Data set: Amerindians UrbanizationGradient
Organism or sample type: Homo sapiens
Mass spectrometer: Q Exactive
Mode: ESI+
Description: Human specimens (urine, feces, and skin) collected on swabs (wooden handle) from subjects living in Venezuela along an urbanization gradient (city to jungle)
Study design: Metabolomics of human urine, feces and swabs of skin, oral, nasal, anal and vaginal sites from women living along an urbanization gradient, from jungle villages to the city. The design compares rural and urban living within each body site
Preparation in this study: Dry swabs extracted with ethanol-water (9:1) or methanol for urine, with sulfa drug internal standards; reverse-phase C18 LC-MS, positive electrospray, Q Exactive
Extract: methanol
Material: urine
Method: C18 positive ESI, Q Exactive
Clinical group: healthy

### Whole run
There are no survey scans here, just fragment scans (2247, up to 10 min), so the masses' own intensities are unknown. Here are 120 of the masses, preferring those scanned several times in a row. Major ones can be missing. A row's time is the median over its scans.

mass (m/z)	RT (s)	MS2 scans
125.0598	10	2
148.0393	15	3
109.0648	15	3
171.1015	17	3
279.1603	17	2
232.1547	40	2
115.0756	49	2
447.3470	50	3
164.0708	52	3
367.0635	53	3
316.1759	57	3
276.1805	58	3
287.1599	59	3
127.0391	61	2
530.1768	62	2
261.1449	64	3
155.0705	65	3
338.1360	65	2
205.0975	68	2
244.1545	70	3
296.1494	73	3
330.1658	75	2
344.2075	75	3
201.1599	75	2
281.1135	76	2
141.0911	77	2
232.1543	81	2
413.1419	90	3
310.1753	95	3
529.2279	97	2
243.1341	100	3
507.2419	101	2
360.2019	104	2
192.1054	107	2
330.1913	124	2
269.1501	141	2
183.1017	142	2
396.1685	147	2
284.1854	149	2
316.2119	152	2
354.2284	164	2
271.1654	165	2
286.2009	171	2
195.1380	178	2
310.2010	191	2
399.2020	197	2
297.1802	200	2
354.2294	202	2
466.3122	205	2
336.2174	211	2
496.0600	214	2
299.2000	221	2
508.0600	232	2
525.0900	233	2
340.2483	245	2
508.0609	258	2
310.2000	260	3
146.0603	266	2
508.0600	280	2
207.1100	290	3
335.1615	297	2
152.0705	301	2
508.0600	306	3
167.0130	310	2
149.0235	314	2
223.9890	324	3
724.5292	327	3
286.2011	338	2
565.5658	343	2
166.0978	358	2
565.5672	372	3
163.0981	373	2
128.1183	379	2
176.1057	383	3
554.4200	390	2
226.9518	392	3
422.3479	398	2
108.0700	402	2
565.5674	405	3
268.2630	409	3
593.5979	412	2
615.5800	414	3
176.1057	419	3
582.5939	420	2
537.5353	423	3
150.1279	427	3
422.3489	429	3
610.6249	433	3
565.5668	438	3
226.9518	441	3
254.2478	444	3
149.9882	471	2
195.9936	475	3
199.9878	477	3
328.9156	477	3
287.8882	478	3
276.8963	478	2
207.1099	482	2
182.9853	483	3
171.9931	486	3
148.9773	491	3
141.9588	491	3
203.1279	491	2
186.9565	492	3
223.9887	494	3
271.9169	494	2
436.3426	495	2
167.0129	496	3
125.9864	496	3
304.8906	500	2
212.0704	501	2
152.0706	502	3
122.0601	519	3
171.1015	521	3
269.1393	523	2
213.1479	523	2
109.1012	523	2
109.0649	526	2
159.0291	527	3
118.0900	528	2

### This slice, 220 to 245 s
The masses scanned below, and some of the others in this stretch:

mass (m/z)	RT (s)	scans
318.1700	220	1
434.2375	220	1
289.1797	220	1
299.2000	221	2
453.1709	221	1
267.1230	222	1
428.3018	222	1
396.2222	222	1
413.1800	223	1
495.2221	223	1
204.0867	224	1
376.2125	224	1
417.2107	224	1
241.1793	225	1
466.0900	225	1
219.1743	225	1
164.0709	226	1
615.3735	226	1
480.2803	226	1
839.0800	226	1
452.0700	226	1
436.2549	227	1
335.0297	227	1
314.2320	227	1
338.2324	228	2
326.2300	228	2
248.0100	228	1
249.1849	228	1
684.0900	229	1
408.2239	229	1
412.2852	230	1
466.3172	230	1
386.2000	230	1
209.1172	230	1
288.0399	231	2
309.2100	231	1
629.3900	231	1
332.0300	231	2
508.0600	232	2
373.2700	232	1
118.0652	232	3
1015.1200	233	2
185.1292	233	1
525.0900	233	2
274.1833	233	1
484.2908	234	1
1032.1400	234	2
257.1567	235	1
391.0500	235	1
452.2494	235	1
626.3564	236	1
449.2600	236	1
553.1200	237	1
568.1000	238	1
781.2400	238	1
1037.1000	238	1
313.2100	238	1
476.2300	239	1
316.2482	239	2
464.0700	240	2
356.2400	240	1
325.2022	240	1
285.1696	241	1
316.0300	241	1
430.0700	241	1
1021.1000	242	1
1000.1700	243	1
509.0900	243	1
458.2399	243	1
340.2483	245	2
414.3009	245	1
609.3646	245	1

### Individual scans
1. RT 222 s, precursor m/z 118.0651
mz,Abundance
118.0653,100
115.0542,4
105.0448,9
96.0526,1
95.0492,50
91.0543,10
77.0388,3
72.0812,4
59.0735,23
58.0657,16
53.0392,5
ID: The ion is C8H8N+.

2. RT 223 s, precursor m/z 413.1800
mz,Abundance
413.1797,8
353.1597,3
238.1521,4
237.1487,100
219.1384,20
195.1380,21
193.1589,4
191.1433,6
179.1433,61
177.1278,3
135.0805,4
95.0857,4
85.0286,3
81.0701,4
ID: Best ion formula, uncertain: C18H30NaO9+. Another ion of the same compound would help confirm this.

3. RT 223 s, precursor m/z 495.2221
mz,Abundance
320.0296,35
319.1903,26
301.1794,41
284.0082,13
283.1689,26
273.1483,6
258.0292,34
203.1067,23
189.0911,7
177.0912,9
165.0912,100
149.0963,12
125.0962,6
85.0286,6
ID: Assigned product ions: 319.1903 C19H27O4+, 301.1794 C19H25O3+, 165.0912 C10H13O2+. The ion is C25H35O10+.

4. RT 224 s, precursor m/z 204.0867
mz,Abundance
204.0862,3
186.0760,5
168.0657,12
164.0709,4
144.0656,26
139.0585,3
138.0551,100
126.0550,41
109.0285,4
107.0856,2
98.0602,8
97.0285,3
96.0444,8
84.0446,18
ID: Putatively N-acetylglucosamine (C8H15NO6, [M+H-H2O]+): CC(O)=NC1C(O)OC(CO)C(O)C1O Could also be N-Acetyl-D-Mannosamine (CC(=O)NC(C=O)C(O)C(O)C(O)CO).

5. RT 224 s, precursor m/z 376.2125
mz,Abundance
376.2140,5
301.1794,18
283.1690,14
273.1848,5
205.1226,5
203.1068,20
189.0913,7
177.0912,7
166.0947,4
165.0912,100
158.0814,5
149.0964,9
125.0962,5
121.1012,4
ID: The ion is C21H30NO5+.

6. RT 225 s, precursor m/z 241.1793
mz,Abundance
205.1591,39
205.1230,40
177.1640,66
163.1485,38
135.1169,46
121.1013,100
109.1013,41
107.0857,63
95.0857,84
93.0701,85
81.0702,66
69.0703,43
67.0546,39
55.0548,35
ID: The ion is C14H25O3+.

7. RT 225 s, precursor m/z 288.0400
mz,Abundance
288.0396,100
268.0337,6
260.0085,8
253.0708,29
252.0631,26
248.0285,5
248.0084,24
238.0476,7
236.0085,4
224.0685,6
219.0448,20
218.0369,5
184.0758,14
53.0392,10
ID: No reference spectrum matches. Candidate ion formulas, none certain: C13H10ClF3NO+ 0.29. Precursor loses HF to 268.0337, C2H4 to 260.0085, HCl to 252.0631. Small ions: 53.0392 C4H5+.

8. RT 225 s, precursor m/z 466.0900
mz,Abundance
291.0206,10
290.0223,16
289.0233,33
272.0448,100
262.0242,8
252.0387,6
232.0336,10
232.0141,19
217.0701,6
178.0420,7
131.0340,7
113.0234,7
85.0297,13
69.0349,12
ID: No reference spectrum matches. Candidate ion formulas, none certain: C20H21NO10P+ 0.14. Small ions: 113.0234 C5H5O3+.

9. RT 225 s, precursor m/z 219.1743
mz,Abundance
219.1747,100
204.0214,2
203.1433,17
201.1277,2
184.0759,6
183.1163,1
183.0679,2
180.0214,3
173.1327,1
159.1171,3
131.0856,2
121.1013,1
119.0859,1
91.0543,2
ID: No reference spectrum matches. Formula: undetermined. Small ions: 173.1327 C13H17+, 159.1171 C12H15+, 131.0856 C10H11+, 121.1013 C9H13+, 91.0543 C7H7+.

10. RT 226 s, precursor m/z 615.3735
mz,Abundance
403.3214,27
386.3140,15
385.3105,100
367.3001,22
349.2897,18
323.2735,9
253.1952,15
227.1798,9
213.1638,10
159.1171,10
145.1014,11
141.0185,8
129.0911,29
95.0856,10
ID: Ion C32H55O11+, likely [M+H]+ of C32H54O11; structure open.

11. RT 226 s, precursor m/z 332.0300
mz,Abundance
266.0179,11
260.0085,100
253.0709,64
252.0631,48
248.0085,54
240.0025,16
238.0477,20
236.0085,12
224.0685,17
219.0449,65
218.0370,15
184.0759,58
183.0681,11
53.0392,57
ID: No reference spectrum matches. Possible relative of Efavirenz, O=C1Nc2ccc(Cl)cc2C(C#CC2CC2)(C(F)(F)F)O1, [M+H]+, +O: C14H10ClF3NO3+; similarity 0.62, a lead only. Candidate ion formulas, none certain: C12H15ClN3O2S2+ 0.10. Precursor loses HPO3 to 252.0631. Small ions: 53.0392 C4H5+.

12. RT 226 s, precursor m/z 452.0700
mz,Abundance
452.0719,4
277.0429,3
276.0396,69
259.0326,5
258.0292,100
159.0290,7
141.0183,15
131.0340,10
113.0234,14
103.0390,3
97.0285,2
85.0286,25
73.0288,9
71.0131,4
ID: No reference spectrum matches. Candidate ion formulas, none certain: C14H19N3O12P+ 0.17. Small ions: 113.0234 C5H5O3+, 85.0286 C4H5O2+, 73.0288 C3H5O2+.

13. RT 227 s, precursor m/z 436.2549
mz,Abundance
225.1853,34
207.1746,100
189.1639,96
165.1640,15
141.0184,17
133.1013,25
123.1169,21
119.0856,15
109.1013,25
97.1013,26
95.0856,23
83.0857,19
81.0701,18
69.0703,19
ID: Assigned ions: 225.1853 C14H25O2+, 207.1746 C14H23O+, 189.1639 C14H21+, 97.1013 C7H13+. Ion C20H38NO9+, likely [M+NH4]+ of C20H34O9; structure open.

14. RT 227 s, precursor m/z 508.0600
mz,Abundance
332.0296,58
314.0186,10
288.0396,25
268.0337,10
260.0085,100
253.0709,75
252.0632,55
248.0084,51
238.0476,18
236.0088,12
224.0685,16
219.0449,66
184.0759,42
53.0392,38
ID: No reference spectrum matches. Formula: undetermined. Precursor loses C6H8O6 to 332.0296. Small ions: 53.0392 C4H5+.

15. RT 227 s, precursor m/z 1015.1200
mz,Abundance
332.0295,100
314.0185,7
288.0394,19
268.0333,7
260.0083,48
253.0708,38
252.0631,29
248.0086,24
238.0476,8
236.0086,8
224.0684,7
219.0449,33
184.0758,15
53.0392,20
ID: Best ion formula, uncertain: C40H35Cl2F6N2O18+. Another ion of the same compound would help confirm this.

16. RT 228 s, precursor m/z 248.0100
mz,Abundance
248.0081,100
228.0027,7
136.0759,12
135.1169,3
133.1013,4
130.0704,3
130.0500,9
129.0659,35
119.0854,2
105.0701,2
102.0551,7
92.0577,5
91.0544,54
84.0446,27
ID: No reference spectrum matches. Formula: undetermined.

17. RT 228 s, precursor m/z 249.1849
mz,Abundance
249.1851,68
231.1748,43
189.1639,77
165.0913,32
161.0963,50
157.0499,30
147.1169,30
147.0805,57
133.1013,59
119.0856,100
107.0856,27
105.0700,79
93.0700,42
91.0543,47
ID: Ion C16H25O2+, likely [M+H]+ of C16H24O2; structure open.

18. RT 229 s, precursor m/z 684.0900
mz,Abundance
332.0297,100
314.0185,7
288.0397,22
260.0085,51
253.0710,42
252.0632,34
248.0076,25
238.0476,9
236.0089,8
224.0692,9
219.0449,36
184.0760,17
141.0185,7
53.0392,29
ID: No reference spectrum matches. Formula: undetermined. Small ions: 53.0392 C4H5+.

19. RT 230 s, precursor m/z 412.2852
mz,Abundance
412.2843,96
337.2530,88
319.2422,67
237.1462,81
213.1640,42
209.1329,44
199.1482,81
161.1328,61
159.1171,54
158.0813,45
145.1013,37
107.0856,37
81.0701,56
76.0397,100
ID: Level 3: related to the [M+H-2H2O]+ ion of Glycoursodeoxycholic acid, CC(CCC(=O)NCC(=O)O)C1CCC2C3C(O)CC4CC(O)CCC4(C)C3CCC12C, with -H2 (-2.0157 Da). 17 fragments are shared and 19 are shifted. Ion formula C26H38NO3+. The link is tentative.

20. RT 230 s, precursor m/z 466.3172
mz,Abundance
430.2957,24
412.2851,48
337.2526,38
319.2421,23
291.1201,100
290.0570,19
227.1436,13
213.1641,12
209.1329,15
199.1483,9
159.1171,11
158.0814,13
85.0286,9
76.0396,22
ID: The ion is C26H44NO6+.

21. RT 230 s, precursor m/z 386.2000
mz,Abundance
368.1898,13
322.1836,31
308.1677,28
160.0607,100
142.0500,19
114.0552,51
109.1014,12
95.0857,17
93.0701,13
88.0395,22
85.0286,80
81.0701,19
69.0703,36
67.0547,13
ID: Best ion formula, uncertain: C19H32NO5S+.

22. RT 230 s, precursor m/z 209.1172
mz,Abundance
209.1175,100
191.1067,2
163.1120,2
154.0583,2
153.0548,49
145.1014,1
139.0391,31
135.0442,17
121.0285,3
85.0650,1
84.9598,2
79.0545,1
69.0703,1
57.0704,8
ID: The ion is C12H17O3+.

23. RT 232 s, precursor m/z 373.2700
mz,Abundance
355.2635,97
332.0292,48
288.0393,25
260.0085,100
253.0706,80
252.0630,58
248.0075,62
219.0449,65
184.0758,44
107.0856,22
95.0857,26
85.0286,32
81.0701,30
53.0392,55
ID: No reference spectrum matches. Formula: undetermined. Small ions: 107.0856 C8H11+, 95.0857 C7H11+, 85.0286 C4H5O2+, 81.0701 C6H9+, 53.0392 C4H5+.

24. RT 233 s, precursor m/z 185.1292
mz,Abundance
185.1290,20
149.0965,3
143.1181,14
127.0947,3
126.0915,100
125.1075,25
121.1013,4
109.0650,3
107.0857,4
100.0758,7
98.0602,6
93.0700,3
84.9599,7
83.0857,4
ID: Assigned ions: 143.1181 C7H15N2O+, 126.0915 C7H12NO+, 125.1075 C7H13N2+, 107.0857 C8H11+, 100.0758 C5H10NO+, 98.0602 C5H8NO+. [M+H]+ of C9H16N2O2; a weak lead is N-[3-(2-oxopyrrolidin-1-yl)propyl]acetamide, CC(=O)NCCCN1CCCC1=O or something close to it.
Ranked candidates for C9H16N2O2 [M+H]+: N-[3-(2-oxopyrrolidin-1-yl)propyl]acetamide, CC(=O)NCCCN1CCCC1=O, p=46%; other, p=54%

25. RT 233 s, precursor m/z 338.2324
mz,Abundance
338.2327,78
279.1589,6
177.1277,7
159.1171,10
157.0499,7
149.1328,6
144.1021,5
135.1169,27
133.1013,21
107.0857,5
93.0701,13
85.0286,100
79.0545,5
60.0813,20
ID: Fragment formulas: 135.1169 C10H15+, 133.1013 C10H13+, 85.0286 C4H5O2+, 60.0813 C3H10N+. acylcarnitine; CAR 12:3; C19H31NO4; [M+H]+.

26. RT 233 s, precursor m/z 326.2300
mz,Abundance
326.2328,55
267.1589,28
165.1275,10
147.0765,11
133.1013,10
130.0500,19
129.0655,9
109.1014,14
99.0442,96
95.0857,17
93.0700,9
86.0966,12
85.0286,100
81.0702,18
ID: Best ion formula, uncertain: C18H32NO4+.

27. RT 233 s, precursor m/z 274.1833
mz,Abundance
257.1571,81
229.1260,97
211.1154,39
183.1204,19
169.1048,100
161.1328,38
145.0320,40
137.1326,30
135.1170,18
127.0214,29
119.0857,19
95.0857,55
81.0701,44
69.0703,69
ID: The ion is C14H28NO2S+.

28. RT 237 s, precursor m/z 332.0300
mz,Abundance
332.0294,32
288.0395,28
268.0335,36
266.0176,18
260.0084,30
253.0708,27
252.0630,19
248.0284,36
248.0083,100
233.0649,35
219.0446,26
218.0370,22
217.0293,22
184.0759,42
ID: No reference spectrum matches. Formula: undetermined. Precursor loses CO2 to 288.0395.

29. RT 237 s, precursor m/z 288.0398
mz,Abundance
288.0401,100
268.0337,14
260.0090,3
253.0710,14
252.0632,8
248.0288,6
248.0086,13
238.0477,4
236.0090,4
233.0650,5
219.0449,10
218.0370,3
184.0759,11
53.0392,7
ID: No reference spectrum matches. Candidate ion formulas, none certain: C13H10ClF3NO+ 0.41. Precursor loses HF to 268.0337, C2H4 to 260.0090, HCl to 252.0632. Small ions: 53.0392 C4H5+.

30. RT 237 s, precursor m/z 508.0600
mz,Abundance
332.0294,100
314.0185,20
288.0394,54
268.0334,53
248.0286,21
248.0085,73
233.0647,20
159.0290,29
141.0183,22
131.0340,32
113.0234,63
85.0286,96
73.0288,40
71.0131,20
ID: Assigned product ions: 113.0234 C5H5O3+, 85.0286 C4H5O2+, 73.0288 C3H5O2+. Ion C20H18ClF3NO9+, likely [M+H]+ of C20H17ClF3NO9; structure open.
Ranked candidates for C20H17ClF3NO9 [M+H]+: O=C1Nc2c(OC3OC(C(=O)O)C(O)C(O)C3O)cc(Cl)cc2C(C#CC2CC2)(C(F)(F)F)O1, p=47%; O=C1Nc2cc(OC3OC(C(=O)O)C(O)C(O)C3O)c(Cl)cc2C(C#CC2CC2)(C(F)(F)F)O1 (in silico), p=3%; other, p=50%

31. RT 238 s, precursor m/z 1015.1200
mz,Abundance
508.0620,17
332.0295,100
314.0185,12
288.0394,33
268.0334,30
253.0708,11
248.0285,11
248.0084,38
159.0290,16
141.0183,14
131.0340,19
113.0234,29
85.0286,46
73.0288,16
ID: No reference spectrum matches. Formula: undetermined. Small ions: 113.0234 C5H5O3+, 85.0286 C4H5O2+, 73.0288 C3H5O2+.

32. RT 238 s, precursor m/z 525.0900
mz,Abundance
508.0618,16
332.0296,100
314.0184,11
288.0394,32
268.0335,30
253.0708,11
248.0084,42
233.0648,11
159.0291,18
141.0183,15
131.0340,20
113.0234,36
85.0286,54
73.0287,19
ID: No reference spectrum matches. Candidate ion formulas, none certain: C23H17N4O11+ 0.23; C24H21N4O6S2+ 0.20. Small ions: 113.0234 C5H5O3+, 85.0286 C4H5O2+, 73.0287 C3H5O2+.

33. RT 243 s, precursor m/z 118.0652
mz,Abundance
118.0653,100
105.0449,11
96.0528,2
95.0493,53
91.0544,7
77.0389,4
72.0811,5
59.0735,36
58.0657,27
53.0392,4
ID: Assigned ions: 91.0544 C7H7+, 77.0389 C6H5+, 53.0392 C4H5+. The ion is C8H8N+.

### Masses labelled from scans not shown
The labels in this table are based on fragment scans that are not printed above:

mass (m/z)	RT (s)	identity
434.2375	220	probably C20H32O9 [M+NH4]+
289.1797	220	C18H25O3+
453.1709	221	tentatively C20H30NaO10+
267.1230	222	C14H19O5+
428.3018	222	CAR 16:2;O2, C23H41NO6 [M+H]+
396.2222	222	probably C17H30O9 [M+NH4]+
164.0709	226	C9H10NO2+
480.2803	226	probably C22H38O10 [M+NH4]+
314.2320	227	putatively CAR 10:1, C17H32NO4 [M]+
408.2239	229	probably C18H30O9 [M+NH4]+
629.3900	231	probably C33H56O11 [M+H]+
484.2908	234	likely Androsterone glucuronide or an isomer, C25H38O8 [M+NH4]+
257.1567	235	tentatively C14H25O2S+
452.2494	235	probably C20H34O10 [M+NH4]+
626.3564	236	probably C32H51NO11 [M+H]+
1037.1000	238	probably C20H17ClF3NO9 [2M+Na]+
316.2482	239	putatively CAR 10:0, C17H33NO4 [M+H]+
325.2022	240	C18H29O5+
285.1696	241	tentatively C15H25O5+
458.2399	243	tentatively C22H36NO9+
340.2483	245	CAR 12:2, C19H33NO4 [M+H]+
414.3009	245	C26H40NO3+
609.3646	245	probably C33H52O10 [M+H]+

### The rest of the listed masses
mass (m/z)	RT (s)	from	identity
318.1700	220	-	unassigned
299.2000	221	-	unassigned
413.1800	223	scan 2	tentatively C18H30NaO9+
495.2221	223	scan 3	C25H35O10+
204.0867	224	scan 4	putatively N-acetylglucosamine or an isomer, C8H15NO6 [M+H-H2O]+
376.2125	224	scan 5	C21H30NO5+
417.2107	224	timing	probably [M+H]+ of the molecule that gives 434.2375 (C20H32O9)
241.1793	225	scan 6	C14H25O3+
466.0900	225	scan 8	unassigned
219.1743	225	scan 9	unassigned
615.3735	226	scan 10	probably C32H54O11 [M+H]+
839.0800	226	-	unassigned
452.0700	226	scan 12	unassigned
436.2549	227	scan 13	probably C20H34O9 [M+NH4]+
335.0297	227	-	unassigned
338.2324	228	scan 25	CAR 12:3, C19H31NO4 [M+H]+
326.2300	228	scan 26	tentatively C18H32NO4+
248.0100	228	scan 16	unassigned
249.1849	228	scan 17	probably C16H24O2 [M+H]+
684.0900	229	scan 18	unassigned
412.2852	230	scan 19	C26H38NO3+
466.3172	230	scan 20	C26H44NO6+
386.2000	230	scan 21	tentatively C19H32NO5S+
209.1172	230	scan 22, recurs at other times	C12H17O3+ (perhaps background, or a peak's tail)
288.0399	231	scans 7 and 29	unassigned
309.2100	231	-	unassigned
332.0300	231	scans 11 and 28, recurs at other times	unassigned (perhaps background, or a peak's tail)
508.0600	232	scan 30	probably C20H17ClF3NO9 [M+H]+
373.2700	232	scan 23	unassigned
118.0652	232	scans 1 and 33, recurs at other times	probably C8H8N+ (perhaps background, or a peak's tail)
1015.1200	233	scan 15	tentatively C40H35Cl2F6N2O18+
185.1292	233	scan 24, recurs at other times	tentatively N-[3-(2-oxopyrrolidin-1-yl)propyl]acetamide or an isomer, C9H16N2O2 [M+H]+ (perhaps background, or a peak's tail)
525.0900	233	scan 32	unassigned
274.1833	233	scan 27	C14H28NO2S+
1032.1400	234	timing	probably [2M+NH4]+ of the molecule that gives 508.0600 (C20H17ClF3NO9)
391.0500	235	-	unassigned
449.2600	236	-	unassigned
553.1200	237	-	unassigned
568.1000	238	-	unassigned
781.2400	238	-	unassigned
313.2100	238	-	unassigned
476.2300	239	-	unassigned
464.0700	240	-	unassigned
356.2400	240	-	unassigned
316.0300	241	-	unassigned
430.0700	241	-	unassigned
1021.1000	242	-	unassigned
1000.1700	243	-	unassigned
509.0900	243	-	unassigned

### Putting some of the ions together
- At 220 s, 2 masses probably come from one molecule, C20H32O9: 434.2375 [M+NH4]+ and 417.2107 [M+H]+.
- At 232 s, 2 masses probably come from one molecule, C20H17ClF3NO9: 508.0600 [M+H]+ and 1032.1400 [2M+NH4]+.